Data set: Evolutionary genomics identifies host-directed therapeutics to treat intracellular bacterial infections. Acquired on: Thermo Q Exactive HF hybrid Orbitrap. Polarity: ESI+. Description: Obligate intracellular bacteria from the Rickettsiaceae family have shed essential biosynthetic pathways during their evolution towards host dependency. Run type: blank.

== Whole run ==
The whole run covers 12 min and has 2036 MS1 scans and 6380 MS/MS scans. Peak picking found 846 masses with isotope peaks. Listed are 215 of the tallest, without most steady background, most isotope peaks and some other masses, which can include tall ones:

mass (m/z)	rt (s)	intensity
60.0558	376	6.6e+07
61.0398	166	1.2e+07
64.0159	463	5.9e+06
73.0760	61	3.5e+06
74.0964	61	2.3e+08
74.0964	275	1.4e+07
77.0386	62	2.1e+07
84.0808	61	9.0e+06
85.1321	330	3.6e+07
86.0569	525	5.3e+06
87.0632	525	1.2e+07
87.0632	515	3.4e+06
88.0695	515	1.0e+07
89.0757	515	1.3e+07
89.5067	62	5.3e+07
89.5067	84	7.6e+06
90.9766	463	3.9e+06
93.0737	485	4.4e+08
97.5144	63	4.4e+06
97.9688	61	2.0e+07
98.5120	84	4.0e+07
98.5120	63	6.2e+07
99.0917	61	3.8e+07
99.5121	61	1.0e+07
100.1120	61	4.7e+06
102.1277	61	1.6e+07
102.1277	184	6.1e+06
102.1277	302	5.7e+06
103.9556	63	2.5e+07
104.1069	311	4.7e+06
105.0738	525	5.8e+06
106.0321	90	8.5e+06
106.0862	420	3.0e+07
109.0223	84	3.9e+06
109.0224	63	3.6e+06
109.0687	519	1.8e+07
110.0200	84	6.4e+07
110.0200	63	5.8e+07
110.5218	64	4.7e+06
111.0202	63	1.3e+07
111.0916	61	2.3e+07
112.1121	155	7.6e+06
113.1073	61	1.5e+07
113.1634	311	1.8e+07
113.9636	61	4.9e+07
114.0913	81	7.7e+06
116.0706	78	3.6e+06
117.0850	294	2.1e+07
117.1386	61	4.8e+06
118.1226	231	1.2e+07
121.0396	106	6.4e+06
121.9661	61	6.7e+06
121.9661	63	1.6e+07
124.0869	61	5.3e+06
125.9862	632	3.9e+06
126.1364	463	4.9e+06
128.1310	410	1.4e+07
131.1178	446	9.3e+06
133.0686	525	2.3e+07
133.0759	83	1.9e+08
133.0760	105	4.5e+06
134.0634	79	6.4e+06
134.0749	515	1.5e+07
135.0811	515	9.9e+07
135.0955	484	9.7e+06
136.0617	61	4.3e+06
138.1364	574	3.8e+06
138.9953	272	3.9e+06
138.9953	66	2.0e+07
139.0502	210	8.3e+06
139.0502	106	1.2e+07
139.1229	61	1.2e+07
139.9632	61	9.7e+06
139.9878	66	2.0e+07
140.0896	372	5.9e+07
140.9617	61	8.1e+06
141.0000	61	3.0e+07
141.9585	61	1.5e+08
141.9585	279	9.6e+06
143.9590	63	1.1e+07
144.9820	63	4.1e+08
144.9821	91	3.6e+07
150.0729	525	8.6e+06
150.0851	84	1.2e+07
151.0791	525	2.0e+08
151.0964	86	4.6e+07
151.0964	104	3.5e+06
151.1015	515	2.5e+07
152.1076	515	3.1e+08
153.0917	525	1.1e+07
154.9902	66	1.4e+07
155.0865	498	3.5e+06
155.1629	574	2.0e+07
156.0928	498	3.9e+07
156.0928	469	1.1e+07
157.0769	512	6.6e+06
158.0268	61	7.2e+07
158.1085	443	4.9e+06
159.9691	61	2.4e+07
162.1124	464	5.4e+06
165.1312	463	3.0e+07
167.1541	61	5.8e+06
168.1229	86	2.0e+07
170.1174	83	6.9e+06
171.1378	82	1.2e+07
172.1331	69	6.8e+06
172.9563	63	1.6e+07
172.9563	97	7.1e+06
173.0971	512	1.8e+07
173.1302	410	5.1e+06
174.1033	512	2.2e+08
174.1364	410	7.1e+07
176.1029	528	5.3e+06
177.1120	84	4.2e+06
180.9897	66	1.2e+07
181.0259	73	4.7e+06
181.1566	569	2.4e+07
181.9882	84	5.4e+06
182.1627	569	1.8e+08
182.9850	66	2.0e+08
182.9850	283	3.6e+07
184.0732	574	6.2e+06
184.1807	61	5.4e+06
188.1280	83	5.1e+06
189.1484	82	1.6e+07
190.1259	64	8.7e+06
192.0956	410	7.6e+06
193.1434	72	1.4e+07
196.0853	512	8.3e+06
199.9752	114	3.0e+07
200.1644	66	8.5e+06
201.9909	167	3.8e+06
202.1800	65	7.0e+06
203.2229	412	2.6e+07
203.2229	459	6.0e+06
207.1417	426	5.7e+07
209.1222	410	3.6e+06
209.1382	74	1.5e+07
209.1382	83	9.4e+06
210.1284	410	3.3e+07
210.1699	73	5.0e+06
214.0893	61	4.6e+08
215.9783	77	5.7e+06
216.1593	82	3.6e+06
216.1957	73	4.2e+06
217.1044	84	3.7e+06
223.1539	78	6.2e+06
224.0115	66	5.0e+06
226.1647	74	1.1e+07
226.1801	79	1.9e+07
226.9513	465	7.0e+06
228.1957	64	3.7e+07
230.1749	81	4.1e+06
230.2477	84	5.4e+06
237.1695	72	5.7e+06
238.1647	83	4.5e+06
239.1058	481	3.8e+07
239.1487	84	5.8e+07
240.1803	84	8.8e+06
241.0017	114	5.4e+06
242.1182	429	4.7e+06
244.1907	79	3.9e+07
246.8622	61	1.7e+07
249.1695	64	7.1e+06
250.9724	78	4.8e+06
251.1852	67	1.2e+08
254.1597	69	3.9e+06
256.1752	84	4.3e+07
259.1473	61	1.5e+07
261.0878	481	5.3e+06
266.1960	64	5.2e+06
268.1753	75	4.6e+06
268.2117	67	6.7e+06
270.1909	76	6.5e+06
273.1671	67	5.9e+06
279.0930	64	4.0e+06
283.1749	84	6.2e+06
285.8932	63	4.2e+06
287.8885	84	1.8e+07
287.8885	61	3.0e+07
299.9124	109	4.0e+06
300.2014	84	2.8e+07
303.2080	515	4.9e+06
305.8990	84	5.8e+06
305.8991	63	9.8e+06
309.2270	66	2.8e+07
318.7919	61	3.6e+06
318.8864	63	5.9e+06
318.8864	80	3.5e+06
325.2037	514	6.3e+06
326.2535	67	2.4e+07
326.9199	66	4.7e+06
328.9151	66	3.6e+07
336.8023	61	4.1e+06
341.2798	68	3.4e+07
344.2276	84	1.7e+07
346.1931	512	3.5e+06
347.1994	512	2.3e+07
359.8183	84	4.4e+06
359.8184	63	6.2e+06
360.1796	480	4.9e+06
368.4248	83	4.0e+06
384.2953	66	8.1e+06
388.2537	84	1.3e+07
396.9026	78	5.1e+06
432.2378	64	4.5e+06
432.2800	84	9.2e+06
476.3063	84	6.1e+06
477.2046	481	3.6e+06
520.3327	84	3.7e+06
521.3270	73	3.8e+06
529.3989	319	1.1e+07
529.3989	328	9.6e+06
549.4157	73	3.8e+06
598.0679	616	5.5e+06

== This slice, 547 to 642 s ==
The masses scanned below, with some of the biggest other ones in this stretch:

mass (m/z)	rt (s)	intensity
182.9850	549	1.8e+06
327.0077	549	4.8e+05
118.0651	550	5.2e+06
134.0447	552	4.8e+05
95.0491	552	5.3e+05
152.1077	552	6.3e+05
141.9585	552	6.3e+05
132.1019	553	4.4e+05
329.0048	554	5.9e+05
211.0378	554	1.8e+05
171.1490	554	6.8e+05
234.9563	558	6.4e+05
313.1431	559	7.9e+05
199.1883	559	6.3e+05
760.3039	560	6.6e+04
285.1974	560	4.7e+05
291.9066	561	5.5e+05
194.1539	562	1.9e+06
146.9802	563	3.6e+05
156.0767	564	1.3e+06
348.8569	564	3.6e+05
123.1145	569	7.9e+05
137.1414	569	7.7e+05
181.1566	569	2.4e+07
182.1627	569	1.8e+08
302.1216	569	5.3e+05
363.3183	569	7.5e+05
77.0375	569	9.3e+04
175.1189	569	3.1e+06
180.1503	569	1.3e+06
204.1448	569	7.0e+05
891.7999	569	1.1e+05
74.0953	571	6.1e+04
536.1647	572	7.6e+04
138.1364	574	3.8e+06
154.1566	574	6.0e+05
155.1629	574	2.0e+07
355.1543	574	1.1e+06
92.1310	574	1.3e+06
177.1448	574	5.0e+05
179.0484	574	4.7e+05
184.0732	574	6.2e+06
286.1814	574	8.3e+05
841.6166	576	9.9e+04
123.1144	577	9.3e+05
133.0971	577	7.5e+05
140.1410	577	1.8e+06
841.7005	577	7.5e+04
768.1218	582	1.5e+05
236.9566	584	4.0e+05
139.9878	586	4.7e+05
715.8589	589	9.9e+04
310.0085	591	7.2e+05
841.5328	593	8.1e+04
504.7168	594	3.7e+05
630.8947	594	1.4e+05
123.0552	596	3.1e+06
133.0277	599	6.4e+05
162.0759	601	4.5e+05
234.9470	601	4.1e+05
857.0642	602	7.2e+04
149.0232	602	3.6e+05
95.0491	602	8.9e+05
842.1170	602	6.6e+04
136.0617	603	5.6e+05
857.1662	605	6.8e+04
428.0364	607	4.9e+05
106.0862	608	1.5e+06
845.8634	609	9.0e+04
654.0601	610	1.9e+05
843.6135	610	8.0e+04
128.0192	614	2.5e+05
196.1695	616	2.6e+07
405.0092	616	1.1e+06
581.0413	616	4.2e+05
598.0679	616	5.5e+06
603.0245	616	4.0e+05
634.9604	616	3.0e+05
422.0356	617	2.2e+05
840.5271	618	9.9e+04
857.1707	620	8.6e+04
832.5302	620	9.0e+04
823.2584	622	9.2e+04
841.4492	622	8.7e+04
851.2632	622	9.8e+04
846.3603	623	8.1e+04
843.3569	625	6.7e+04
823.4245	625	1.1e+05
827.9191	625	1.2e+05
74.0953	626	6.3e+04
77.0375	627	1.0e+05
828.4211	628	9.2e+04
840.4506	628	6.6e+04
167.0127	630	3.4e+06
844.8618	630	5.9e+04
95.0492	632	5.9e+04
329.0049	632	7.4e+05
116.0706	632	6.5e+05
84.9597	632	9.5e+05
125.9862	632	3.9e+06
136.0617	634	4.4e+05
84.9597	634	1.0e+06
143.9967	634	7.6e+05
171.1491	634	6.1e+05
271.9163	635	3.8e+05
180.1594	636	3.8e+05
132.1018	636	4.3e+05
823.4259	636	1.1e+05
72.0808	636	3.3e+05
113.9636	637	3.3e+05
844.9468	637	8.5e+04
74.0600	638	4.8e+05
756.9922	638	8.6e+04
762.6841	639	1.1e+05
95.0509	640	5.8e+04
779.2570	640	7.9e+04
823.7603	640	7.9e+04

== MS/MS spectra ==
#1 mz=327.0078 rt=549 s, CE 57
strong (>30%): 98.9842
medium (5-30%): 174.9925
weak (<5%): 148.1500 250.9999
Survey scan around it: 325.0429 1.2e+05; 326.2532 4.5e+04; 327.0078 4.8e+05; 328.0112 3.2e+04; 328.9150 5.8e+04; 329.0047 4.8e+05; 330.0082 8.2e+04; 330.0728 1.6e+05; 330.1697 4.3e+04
Tentative composition C9H19Cl3O4P+. Class: Organic phosphoric acids and derivatives.

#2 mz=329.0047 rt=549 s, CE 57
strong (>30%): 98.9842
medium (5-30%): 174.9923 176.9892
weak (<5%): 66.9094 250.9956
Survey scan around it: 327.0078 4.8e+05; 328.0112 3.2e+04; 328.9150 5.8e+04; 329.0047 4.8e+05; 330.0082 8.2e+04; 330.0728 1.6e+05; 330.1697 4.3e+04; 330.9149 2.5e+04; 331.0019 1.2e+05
Tentative composition C9H19Cl3O4P+. The selected precursor is its M+2 isotope peak.

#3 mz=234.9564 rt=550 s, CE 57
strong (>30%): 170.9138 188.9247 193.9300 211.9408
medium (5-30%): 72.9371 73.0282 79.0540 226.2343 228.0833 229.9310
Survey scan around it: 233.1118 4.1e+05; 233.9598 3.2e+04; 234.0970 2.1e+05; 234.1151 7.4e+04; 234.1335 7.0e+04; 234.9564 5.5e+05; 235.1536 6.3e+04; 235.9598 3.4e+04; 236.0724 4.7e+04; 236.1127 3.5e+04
Reads as inorganic or metal-containing ion.

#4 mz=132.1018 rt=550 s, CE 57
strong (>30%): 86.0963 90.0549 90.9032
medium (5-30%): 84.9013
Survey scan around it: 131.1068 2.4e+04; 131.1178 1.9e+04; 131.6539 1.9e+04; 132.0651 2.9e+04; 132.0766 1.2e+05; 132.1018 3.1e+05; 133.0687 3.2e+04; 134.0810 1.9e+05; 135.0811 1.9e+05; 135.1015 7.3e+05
Likely formula C6H13NO2 ([M+H]+, ion C6H14NO2+). Class: Carboxylic acids and derivatives.
Peaks:
- 90.0549 C3H8NO2+
- 86.0963 C5H12N+
Ranked candidates for C6H13NO2 [M+H]+:
- 0.07 2-(propan-2-ylamino)propanoic acid, CC(C)NC(C)C(=O)O
- 0.04 Isoleucine, CCC(C)C(N)C(=O)O
- 0.03 2-[methyl(propan-2-yl)amino]acetic acid, CC(C)N(C)CC(=O)O
- 0.86 none of these

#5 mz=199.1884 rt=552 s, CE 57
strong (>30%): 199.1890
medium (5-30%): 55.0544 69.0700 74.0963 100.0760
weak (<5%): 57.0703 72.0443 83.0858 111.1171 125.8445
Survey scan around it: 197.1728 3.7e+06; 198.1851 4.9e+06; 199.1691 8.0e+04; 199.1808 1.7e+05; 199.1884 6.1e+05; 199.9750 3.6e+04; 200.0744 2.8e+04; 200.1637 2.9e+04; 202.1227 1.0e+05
[M+H]+ of C12H23NO; best candidate, uncertain: Azacyclotridecan-2-one, O=C1CCCCCCCCCCCN1. The selected precursor is its M+1 isotope peak.

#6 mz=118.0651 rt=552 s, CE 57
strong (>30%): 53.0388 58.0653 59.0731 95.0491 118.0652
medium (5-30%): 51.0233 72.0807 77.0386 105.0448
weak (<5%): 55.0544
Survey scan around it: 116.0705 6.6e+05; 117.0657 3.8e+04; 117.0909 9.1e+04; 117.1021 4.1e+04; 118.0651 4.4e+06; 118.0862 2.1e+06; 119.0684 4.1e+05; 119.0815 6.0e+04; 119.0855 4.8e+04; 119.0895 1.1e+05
The ion is C8H8N+.

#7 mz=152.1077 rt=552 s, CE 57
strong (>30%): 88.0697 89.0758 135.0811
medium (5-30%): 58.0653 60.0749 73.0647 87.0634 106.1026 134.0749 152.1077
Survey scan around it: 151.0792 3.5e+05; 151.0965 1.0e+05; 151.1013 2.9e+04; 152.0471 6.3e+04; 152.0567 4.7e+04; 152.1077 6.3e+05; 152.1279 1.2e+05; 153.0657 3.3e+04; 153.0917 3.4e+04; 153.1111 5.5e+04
Neutral losses: NH3 to 135.0811. By mass alone: 73.0647 C4H9O+, 58.0653 C3H8N+.

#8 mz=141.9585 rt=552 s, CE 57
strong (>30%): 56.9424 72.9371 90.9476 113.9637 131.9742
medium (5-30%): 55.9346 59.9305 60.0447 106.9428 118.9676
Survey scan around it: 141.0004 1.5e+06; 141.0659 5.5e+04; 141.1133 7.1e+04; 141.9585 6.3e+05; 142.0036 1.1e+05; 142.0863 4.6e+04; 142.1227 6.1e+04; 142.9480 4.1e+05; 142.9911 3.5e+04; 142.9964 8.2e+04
Reads as inorganic or metal-containing ion.

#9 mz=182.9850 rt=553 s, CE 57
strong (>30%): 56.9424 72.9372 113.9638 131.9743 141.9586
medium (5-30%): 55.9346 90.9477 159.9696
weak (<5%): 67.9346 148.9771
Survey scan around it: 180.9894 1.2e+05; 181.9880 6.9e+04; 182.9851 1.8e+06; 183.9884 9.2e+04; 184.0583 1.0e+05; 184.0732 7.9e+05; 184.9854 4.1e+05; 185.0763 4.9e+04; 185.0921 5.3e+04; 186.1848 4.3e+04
Reads as inorganic or metal-containing ion.

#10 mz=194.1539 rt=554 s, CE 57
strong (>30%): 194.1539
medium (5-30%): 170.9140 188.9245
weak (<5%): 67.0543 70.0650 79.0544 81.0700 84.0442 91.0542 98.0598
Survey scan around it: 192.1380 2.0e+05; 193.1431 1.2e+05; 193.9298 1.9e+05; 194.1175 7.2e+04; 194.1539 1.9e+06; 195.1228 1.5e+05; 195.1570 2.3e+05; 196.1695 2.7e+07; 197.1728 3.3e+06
The ion is C12H20NO+.
Peaks:
- 194.1539 C12H20NO+ precursor
- 98.0598 C5H8NO+
- 91.0542 C7H7+
- 84.0442 C4H6NO+
- 81.0700 C6H9+
- 79.0544 C6H7+
- 70.0650 C4H8N+
- 67.0543 C5H7+

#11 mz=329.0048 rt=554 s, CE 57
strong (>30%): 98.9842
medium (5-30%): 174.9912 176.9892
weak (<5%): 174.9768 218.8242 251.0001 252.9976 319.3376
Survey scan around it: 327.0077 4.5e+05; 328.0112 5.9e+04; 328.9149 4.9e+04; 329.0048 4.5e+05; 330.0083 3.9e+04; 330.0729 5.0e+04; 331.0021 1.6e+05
Tentative composition C9H19Cl3O4P+. The selected precursor is its M+2 isotope peak.

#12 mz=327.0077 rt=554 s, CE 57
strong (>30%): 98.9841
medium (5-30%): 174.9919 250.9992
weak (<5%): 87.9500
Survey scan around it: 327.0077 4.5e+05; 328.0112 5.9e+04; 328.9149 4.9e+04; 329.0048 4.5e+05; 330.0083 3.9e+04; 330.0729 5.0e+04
Tentative composition C9H19Cl3O4P+.
Peaks:
- 250.9992 C6H14Cl2O4P+
Ranked candidates for C9H18Cl3O4P [M+H]+:
- 0.39 Tris(2-chloropropyl) phosphate, CC(Cl)COP(=O)(OCC(C)Cl)OCC(C)Cl
- 0.17 Tris(1-chloro-2-propyl)phosphate, CC(CCl)OP(=O)(OC(C)CCl)OC(C)CCl
- 0.06 bis(1-chloropropan-2-yl) 2-chloropropyl phosphate, CC(Cl)COP(=O)(OC(C)CCl)OC(C)CCl
- 0.04 1-chloropropan-2-yl bis(2-chloropropyl) phosphate, CC(Cl)COP(=O)(OCC(C)Cl)OC(C)CCl
- 0.04 Tris(3-chloropropyl) phosphate, O=P(OCCCCl)(OCCCCl)OCCCCl
- 0.30 none of these

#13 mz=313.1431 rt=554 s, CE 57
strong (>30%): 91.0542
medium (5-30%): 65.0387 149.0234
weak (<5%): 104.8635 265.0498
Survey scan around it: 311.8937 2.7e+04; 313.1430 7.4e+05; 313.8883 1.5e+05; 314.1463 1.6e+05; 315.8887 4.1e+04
[M+H]+ of C19H20O4; probably Benzyl butyl phthalate, CCCCOC(=O)c1ccccc1C(=O)OCc1ccccc1 or a near isomer. Class: Benzene and substituted derivatives.
Peaks:
- 149.0234 C8H5O3+
- 91.0542 C7H7+
- 65.0387 C5H5+

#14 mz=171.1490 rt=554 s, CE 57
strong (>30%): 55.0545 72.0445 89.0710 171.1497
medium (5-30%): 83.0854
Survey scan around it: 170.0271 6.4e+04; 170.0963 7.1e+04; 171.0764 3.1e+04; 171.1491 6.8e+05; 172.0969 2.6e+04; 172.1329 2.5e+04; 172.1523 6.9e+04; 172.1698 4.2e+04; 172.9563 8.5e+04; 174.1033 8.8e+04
Likely formula C9H18N2O ([M+H]+, ion C9H19N2O+).
Peaks:
- 171.1497 C9H19N2O+ precursor
- 89.0710 C3H9N2O+
- 83.0854 C6H11+
- 72.0445 C3H6NO+
- 55.0545 C4H7+
Ranked candidates for C9H18N2O [M+H]+:
- 0.28 3-Cyclohexyl-1,1-dimethylurea, CN(C)C(=O)NC1CCCCC1
- 0.72 none of these

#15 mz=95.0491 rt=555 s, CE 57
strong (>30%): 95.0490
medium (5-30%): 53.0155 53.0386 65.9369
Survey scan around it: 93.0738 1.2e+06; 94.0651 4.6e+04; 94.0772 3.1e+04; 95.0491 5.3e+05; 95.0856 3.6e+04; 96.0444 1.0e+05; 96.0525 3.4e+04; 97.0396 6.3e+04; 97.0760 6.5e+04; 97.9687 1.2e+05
Tentative composition C6H7O+. May be an in-source fragment.

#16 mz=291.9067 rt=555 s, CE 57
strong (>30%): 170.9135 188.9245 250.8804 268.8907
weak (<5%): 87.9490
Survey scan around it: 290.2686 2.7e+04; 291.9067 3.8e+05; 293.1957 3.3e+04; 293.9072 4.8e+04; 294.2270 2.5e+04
Reads as inorganic or metal-containing ion.

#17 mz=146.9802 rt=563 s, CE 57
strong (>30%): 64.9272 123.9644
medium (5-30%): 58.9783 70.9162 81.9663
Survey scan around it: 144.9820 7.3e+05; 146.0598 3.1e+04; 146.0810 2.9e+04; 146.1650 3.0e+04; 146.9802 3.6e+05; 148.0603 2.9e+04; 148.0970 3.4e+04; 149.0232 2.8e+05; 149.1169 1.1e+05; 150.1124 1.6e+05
Reads as inorganic or metal-containing ion.

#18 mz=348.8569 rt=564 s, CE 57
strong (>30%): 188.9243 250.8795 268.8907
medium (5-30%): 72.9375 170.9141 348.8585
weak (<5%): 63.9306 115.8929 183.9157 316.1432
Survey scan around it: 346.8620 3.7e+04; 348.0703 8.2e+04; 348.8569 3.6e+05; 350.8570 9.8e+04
Reads as inorganic or metal-containing ion.

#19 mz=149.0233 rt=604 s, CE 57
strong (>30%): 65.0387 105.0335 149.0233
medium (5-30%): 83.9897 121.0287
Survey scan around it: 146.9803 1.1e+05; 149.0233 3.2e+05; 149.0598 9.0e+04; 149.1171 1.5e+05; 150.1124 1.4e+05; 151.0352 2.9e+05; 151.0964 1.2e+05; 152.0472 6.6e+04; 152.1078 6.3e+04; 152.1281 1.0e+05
The ion is C8H5O3+. May be an in-source fragment.
Peaks:
- 149.0233 C8H5O3+ precursor
- 121.0287 C7H5O2+
- 105.0335 C7H5O+
- 65.0387 C5H5+

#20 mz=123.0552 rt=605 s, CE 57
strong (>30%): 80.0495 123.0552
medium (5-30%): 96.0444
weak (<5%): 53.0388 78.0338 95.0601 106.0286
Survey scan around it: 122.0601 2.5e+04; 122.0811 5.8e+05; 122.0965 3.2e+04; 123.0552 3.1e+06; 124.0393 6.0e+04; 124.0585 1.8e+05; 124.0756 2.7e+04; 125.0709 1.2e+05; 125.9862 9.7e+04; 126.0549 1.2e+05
Neutral formula C6H6N2O ([M+H]+); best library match Nicotinamide, SMILES NC(=O)c1cccnc1.
Peaks:
- 123.0552 C6H7N2O+ precursor
- 106.0286 C6H4NO+
- 96.0444 C5H6NO+
- 80.0495 C5H6N+
- 78.0338 C5H4N+
- 53.0388 C4H5+

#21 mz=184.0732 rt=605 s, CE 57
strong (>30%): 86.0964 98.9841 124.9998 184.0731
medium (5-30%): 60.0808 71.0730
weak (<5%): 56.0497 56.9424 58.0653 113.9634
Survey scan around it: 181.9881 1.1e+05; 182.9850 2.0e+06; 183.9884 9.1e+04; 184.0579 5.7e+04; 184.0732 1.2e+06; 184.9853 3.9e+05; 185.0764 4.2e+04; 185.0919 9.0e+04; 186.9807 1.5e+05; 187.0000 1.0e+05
The ion is C5H15NO4P+.
Peaks:
- 184.0731 C5H15NO4P+ precursor
- 124.9998 C2H6O4P+
- 98.9841 H4O4P+
- 86.0964 C5H12N+
- 60.0808 C3H10N+
- 58.0653 C3H8N+
- 56.0497 C3H6N+

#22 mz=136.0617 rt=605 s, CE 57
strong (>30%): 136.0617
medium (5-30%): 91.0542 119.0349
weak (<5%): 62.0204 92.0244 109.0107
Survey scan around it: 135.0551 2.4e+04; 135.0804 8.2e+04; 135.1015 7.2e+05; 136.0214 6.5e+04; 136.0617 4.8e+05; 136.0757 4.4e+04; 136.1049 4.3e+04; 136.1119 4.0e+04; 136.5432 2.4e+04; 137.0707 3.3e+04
The ion is C5H6N5+. May be an in-source fragment.
Peaks:
- 136.0617 C5H6N5+ precursor
- 119.0349 C5H3N4+
- 92.0244 C4H2N3+

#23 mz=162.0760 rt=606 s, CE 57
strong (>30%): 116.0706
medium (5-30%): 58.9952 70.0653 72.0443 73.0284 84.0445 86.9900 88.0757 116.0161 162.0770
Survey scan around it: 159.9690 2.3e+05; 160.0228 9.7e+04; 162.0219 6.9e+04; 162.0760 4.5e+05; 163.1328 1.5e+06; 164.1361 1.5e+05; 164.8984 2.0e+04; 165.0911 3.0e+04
Likely formula C6H11NO4 ([M+H]+, ion C6H12NO4+).
Peaks:
- 162.0770 C6H12NO4+ precursor
- 116.0706 C5H10NO2+
- 88.0757 C4H10NO+
- 84.0445 C4H6NO+
- 73.0284 C3H5O2+
- 72.0443 C3H6NO+
- 70.0653 C4H8N+

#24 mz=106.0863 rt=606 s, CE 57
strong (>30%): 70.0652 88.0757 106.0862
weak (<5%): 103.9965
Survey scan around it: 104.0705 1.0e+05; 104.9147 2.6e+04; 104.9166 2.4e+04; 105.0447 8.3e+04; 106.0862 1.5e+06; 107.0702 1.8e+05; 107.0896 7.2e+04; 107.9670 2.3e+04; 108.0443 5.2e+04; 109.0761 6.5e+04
The ion is C4H12NO2+.
Peaks:
- 106.0862 C4H12NO2+ precursor
- 88.0757 C4H10NO+
- 70.0652 C4H8N+
Ranked candidates for C4H11NO2 [M+H]+:
- 0.14 Diethanolamine, OCCNCCO
- 0.05 Threoninol, CC(O)C(N)CO
- 0.05 1-aminobutane-1,3-diol, CC(O)CC(N)O
- 0.05 3-aminobutane-1,3-diol, CC(N)(O)CCO
- 0.05 1-(methylamino)propane-2,2-diol, CNCC(C)(O)O
- 0.66 none of these

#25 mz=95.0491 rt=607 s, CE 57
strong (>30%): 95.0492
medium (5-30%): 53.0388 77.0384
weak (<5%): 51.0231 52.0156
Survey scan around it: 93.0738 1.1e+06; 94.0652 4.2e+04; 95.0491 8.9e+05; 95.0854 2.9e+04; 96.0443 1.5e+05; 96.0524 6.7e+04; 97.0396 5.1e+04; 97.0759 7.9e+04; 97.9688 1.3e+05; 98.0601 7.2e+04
The ion is C6H7O+. May be an in-source fragment.
Peaks:
- 95.0492 C6H7O+ precursor
- 77.0384 C6H5+
- 53.0388 C4H5+
- 51.0231 C4H3+

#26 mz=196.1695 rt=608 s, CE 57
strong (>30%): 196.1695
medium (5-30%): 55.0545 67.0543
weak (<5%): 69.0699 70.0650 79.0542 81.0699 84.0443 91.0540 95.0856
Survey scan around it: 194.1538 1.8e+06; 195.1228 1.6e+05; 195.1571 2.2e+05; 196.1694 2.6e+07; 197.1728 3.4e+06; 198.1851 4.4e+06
Likely formula C12H21NO ([M+H]+, ion C12H22NO+).
Peaks:
- 196.1695 C12H22NO+ precursor
- 95.0856 C7H11+
- 91.0540 C7H7+
- 84.0443 C4H6NO+
- 81.0699 C6H9+
- 79.0542 C6H7+
- 70.0650 C4H8N+
- 69.0699 C5H9+
- 67.0543 C5H7+
- 55.0545 C4H7+
Ranked candidates for C12H21NO [M+H]+:
- 0.17 5-[(E)-oct-1-enyl]pyrrolidin-2-one, CCCCCCC=CC1CCC(=O)N1
- 0.83 none of these

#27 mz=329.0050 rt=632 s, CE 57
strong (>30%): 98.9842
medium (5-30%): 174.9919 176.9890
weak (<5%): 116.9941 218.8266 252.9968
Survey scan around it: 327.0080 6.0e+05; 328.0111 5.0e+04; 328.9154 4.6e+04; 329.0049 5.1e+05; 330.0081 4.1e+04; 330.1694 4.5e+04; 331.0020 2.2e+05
Tentative composition C9H19Cl3O4P+. The selected precursor is its M+2 isotope peak.

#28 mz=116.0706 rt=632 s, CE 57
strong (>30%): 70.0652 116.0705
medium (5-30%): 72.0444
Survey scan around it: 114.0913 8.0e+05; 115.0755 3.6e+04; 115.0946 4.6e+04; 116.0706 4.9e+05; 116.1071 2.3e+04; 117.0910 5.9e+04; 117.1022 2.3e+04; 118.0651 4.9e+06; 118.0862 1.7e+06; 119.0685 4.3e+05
Likely formula C5H9NO2 ([M+H]+, ion C5H10NO2+). Class: Carboxylic acids and derivatives. This scan alone may not settle the call.
Peaks:
- 116.0705 C5H10NO2+ precursor
- 72.0444 C3H6NO+
- 70.0652 C4H8N+
Ranked candidates for C5H9NO2 [M+H]+:
- 0.32 Proline, O=C(O)C1CCCN1
- 0.68 none of these

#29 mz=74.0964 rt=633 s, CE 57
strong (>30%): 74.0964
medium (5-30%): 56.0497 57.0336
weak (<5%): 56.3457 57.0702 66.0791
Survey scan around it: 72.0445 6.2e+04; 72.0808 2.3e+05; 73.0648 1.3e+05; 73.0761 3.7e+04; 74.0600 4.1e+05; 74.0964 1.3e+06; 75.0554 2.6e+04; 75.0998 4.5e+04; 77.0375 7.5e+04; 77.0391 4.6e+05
Tentative composition C4H12N+.

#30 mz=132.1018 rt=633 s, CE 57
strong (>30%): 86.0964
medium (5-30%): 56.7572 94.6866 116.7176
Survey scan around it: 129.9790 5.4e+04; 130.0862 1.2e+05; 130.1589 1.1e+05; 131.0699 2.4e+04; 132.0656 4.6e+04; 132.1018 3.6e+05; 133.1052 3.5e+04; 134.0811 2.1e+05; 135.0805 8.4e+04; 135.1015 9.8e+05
Likely formula C6H13NO2 ([M+H]+, ion C6H14NO2+). Class: Carboxylic acids and derivatives. This scan alone may not settle the call.
Peaks:
- 86.0964 C5H12N+
Ranked candidates for C6H13NO2 [M+H]+:
- 0.45 Leucine, CC(C)CC(N)C(=O)O
- 0.04 2-(propylamino)propanoic acid, CCCNC(C)C(=O)O
- 0.03 2-(propan-2-ylamino)propanoic acid, CC(C)NC(C)C(=O)O
- 0.48 none of these

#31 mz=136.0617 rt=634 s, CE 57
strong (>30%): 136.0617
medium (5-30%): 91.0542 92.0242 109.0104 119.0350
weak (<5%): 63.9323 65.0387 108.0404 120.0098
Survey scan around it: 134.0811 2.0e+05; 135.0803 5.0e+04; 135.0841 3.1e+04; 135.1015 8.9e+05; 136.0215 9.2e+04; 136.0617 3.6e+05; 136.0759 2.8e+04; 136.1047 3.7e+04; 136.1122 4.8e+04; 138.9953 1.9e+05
The ion is C5H6N5+.

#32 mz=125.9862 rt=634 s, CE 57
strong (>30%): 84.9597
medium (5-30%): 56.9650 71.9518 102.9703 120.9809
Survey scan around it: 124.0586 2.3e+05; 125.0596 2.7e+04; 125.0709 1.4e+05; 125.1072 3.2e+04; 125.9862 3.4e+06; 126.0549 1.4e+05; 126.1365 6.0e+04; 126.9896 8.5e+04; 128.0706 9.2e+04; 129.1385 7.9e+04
Likely calcium adduct ion: CaC3H4NO2+.

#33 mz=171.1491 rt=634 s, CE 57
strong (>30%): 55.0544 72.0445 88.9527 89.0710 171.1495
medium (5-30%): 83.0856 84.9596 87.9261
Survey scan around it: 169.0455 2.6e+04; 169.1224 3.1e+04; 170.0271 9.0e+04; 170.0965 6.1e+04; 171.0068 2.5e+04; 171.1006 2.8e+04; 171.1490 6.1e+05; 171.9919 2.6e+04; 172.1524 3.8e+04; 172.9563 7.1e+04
[M+H]+ of C9H18N2O; best candidate, uncertain: 3-Cyclohexyl-1,1-dimethylurea, CN(C)C(=O)NC1CCCCC1.
Peaks:
- 171.1495 C9H19N2O+ precursor
- 89.0710 C3H9N2O+
- 83.0856 C6H11+
- 72.0445 C3H6NO+
- 55.0544 C4H7+
Ranked candidates for C9H18N2O [M+H]+:
- 0.55 3-Cyclohexyl-1,1-dimethylurea, CN(C)C(=O)NC1CCCCC1
- 0.45 none of these

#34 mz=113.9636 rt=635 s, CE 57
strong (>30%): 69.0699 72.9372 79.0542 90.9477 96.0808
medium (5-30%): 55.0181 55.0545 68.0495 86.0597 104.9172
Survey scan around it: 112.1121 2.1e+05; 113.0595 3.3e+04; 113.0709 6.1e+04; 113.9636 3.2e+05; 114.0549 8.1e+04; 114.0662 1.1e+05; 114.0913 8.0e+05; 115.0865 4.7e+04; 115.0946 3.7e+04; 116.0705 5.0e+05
Likely iron adduct ion: FeC2H4NO+. The spectrum may be mixed.

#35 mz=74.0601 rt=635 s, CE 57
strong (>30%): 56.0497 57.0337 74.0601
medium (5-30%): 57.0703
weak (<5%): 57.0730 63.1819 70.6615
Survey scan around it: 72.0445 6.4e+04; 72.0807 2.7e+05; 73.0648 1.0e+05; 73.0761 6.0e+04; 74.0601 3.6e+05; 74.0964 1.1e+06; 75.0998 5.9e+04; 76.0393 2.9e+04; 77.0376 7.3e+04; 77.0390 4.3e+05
[M+H]+ of C3H7NO; best candidate, uncertain: Aminoacetone, CC(=O)CN. The spectrum may be mixed.
Peaks:
- 74.0601 C3H8NO+ precursor
- 57.0337 C3H5O+
- 56.0497 C3H6N+
Ranked candidates for C3H7NO [M+H]+:
- 0.51 Aminoacetone, CC(=O)CN
- 0.49 none of these

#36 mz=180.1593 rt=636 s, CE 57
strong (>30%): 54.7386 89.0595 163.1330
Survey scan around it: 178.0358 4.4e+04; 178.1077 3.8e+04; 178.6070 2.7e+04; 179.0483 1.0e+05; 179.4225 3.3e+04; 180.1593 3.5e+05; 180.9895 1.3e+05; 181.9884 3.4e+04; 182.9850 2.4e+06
The ion is C8H22NO3+.
Peaks:
- 163.1330 C8H19O3+
- 89.0595 C4H9O2+

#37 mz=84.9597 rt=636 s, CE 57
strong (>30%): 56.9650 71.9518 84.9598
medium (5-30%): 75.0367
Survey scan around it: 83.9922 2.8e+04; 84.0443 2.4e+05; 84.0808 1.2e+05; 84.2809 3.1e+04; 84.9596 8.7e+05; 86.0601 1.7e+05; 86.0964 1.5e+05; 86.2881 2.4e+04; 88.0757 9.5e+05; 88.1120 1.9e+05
Reads as inorganic or metal-containing ion. This scan alone may not settle the call.

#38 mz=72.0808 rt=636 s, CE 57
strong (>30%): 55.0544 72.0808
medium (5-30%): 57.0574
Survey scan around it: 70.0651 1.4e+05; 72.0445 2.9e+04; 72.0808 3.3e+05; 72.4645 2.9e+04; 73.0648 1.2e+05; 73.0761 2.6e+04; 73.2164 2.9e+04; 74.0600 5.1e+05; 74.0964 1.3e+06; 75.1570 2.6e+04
The ion is C4H10N+. May be an in-source fragment.
Peaks:
- 72.0808 C4H10N+ precursor
- 55.0544 C4H7+

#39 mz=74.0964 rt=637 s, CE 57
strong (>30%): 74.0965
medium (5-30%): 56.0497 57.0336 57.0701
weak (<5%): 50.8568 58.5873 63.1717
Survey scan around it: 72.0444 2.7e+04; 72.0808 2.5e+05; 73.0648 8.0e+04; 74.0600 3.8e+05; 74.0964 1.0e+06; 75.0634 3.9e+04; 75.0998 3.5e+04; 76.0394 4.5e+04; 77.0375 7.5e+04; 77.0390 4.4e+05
Tentative composition C4H12N+.

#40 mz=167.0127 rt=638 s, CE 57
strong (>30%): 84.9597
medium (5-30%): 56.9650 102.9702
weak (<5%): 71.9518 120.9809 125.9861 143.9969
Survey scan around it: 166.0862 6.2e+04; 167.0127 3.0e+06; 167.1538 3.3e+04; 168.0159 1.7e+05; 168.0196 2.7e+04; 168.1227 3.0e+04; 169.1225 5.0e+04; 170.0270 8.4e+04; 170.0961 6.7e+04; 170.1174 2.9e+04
Reads as inorganic or metal-containing ion.

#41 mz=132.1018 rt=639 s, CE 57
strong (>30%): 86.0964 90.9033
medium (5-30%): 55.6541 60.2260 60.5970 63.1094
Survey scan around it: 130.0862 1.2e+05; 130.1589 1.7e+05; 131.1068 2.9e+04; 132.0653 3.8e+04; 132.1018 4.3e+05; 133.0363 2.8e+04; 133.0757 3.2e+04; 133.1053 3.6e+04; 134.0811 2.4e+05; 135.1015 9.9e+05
The ion is C6H14NO2+. This scan alone may not settle the call. Much of the strong signal is not assigned to this ion.

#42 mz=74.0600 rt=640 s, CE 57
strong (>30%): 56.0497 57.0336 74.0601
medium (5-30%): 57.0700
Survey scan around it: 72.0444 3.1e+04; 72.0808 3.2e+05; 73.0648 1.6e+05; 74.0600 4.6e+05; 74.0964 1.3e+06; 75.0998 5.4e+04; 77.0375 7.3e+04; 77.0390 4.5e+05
[M+H]+ of C3H7NO; best candidate, uncertain: Aminoacetone, CC(=O)CN. The spectrum may be mixed.
Peaks:
- 74.0601 C3H8NO+ precursor
- 57.0336 C3H5O+
- 56.0497 C3H6N+
Ranked candidates for C3H7NO [M+H]+:
- 0.52 Aminoacetone, CC(=O)CN
- 0.48 none of these

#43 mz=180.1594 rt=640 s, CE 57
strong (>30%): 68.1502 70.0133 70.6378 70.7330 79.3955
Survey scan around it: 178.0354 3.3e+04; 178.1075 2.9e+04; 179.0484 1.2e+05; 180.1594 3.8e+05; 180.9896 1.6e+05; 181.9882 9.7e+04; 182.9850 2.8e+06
The ion is C8H22NO3+. This scan alone may not settle the call. Much of the strong signal is not assigned to this ion.

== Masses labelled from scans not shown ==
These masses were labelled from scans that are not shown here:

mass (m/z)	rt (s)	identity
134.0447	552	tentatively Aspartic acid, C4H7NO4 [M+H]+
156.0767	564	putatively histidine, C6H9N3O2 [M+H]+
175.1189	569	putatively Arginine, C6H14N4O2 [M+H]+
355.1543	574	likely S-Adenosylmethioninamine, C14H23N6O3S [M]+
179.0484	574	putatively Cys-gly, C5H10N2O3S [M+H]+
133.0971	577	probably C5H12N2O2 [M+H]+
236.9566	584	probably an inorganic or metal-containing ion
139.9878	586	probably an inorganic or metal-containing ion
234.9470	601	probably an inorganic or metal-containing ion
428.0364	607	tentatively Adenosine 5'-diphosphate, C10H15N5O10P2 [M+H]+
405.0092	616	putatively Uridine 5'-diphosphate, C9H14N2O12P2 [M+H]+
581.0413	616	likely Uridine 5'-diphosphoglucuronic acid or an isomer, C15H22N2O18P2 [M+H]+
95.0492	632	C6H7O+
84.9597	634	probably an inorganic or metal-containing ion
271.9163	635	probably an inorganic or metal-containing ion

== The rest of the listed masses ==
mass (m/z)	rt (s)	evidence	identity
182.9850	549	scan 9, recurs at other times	probably an inorganic or metal-containing ion (perhaps background, or a peak's tail)
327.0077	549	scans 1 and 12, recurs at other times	tentatively C9H19Cl3O4P+ (perhaps background, or a peak's tail)
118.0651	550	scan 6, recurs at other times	probably C8H8N+ (perhaps background, or a peak's tail)
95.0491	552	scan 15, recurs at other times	tentatively C6H7O+ (perhaps background, or a peak's tail)
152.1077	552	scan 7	not assigned
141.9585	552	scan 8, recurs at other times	probably an inorganic or metal-containing ion (perhaps background, or a peak's tail)
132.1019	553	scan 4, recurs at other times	probably C6H13NO2 [M+H]+ (perhaps background, or a peak's tail)
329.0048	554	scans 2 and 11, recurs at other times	perhaps an isotope peak of C9H19Cl3O4P+ (perhaps background, or a peak's tail)
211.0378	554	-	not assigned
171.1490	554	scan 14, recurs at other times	probably C9H18N2O [M+H]+ (perhaps background, or a peak's tail)
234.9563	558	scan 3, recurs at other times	probably an inorganic or metal-containing ion (perhaps background, or a peak's tail)
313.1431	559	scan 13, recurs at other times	likely Benzyl butyl phthalate or an isomer, C19H20O4 [M+H]+, usually a lab contaminant (perhaps background, or a peak's tail)
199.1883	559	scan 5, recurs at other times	perhaps an isotope peak of C12H24NO+ (perhaps background, or a peak's tail)
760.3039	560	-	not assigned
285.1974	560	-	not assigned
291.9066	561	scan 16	probably an inorganic or metal-containing ion
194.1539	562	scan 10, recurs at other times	C12H20NO+ (perhaps background, or a peak's tail)
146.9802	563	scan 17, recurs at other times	probably an inorganic or metal-containing ion (perhaps background, or a peak's tail)
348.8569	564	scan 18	probably an inorganic or metal-containing ion
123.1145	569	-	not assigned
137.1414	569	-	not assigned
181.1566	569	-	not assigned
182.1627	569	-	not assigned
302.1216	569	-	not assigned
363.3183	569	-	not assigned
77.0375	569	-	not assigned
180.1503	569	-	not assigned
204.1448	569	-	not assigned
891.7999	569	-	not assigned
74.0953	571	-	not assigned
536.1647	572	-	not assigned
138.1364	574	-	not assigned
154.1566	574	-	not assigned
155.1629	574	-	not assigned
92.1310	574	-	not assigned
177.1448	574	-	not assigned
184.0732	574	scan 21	C5H15NO4P+
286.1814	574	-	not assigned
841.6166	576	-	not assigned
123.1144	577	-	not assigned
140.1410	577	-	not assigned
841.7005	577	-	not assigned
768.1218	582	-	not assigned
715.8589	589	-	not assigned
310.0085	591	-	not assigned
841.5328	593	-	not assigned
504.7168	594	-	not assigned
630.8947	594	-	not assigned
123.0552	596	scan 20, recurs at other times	putatively Nicotinamide, C6H6N2O [M+H]+ (perhaps background, or a peak's tail)
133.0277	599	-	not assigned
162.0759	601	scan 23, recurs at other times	probably C6H11NO4 [M+H]+ (perhaps background, or a peak's tail)
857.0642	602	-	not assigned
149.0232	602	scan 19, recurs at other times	C8H5O3+ (perhaps background, or a peak's tail)
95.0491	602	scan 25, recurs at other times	C6H7O+ (perhaps background, or a peak's tail)
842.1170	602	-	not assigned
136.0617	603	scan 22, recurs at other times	C5H6N5+ (perhaps background, or a peak's tail)
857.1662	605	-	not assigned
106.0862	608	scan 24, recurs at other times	C4H12NO2+ (perhaps background, or a peak's tail)
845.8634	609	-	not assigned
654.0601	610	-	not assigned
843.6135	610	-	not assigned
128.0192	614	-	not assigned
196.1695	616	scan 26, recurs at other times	probably C12H21NO [M+H]+ (perhaps background, or a peak's tail)
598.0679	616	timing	probably [M+NH4]+ of the molecule that gives 581.0413 (likely Uridine 5'-diphosphoglucuronic acid or an isomer)
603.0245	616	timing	probably [M+Na]+ of the molecule that gives 581.0413 (likely Uridine 5'-diphosphoglucuronic acid or an isomer)
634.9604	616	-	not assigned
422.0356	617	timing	probably [M+NH4]+ of the molecule that gives 405.0092 (putatively Uridine 5'-diphosphate)
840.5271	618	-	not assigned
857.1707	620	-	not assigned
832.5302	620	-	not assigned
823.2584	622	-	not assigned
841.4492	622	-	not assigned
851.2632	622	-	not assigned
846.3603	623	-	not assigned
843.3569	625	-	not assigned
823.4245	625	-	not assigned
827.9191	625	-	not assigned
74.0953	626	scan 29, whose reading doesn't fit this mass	not assigned
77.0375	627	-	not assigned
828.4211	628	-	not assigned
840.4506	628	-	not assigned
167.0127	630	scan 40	probably an inorganic or metal-containing ion
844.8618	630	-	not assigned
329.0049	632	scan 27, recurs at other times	perhaps an isotope peak of C9H19Cl3O4P+ (perhaps background, or a peak's tail)
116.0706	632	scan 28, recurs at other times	probably C5H9NO2 [M+H]+ (perhaps background, or a peak's tail)
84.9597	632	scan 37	probably an inorganic or metal-containing ion
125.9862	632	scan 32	probably a calcium adduct ion
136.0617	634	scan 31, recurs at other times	probably C5H6N5+ (perhaps background, or a peak's tail)
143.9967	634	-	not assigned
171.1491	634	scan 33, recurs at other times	tentatively 3-Cyclohexyl-1,1-dimethylurea, C9H18N2O [M+H]+ (perhaps background, or a peak's tail)
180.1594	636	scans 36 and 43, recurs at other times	C8H22NO3+ (perhaps background, or a peak's tail)
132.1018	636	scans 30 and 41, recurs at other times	probably C6H13NO2 [M+H]+ (perhaps background, or a peak's tail)
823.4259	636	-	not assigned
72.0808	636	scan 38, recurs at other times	C4H10N+ (perhaps background, or a peak's tail)
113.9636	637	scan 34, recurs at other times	probably an iron adduct ion (perhaps background, or a peak's tail)
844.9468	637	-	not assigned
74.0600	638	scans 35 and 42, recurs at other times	tentatively Aminoacetone, C3H7NO [M+H]+ (the spectrum may be mixed) (perhaps background, or a peak's tail)
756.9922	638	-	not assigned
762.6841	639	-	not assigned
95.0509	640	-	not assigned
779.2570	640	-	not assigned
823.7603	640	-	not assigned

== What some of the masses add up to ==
- At 616 s, 2 masses probably come from one molecule, putatively Uridine 5'-diphosphate (C9H14N2O12P2): 405.0092 [M+H]+ and 422.0356 [M+NH4]+.
- At 616 s, 3 masses probably come from one molecule, likely Uridine 5'-diphosphoglucuronic acid or an isomer (C15H22N2O18P2): 581.0413 [M+H]+, 603.0245 [M+Na]+ and 598.0679 [M+NH4]+.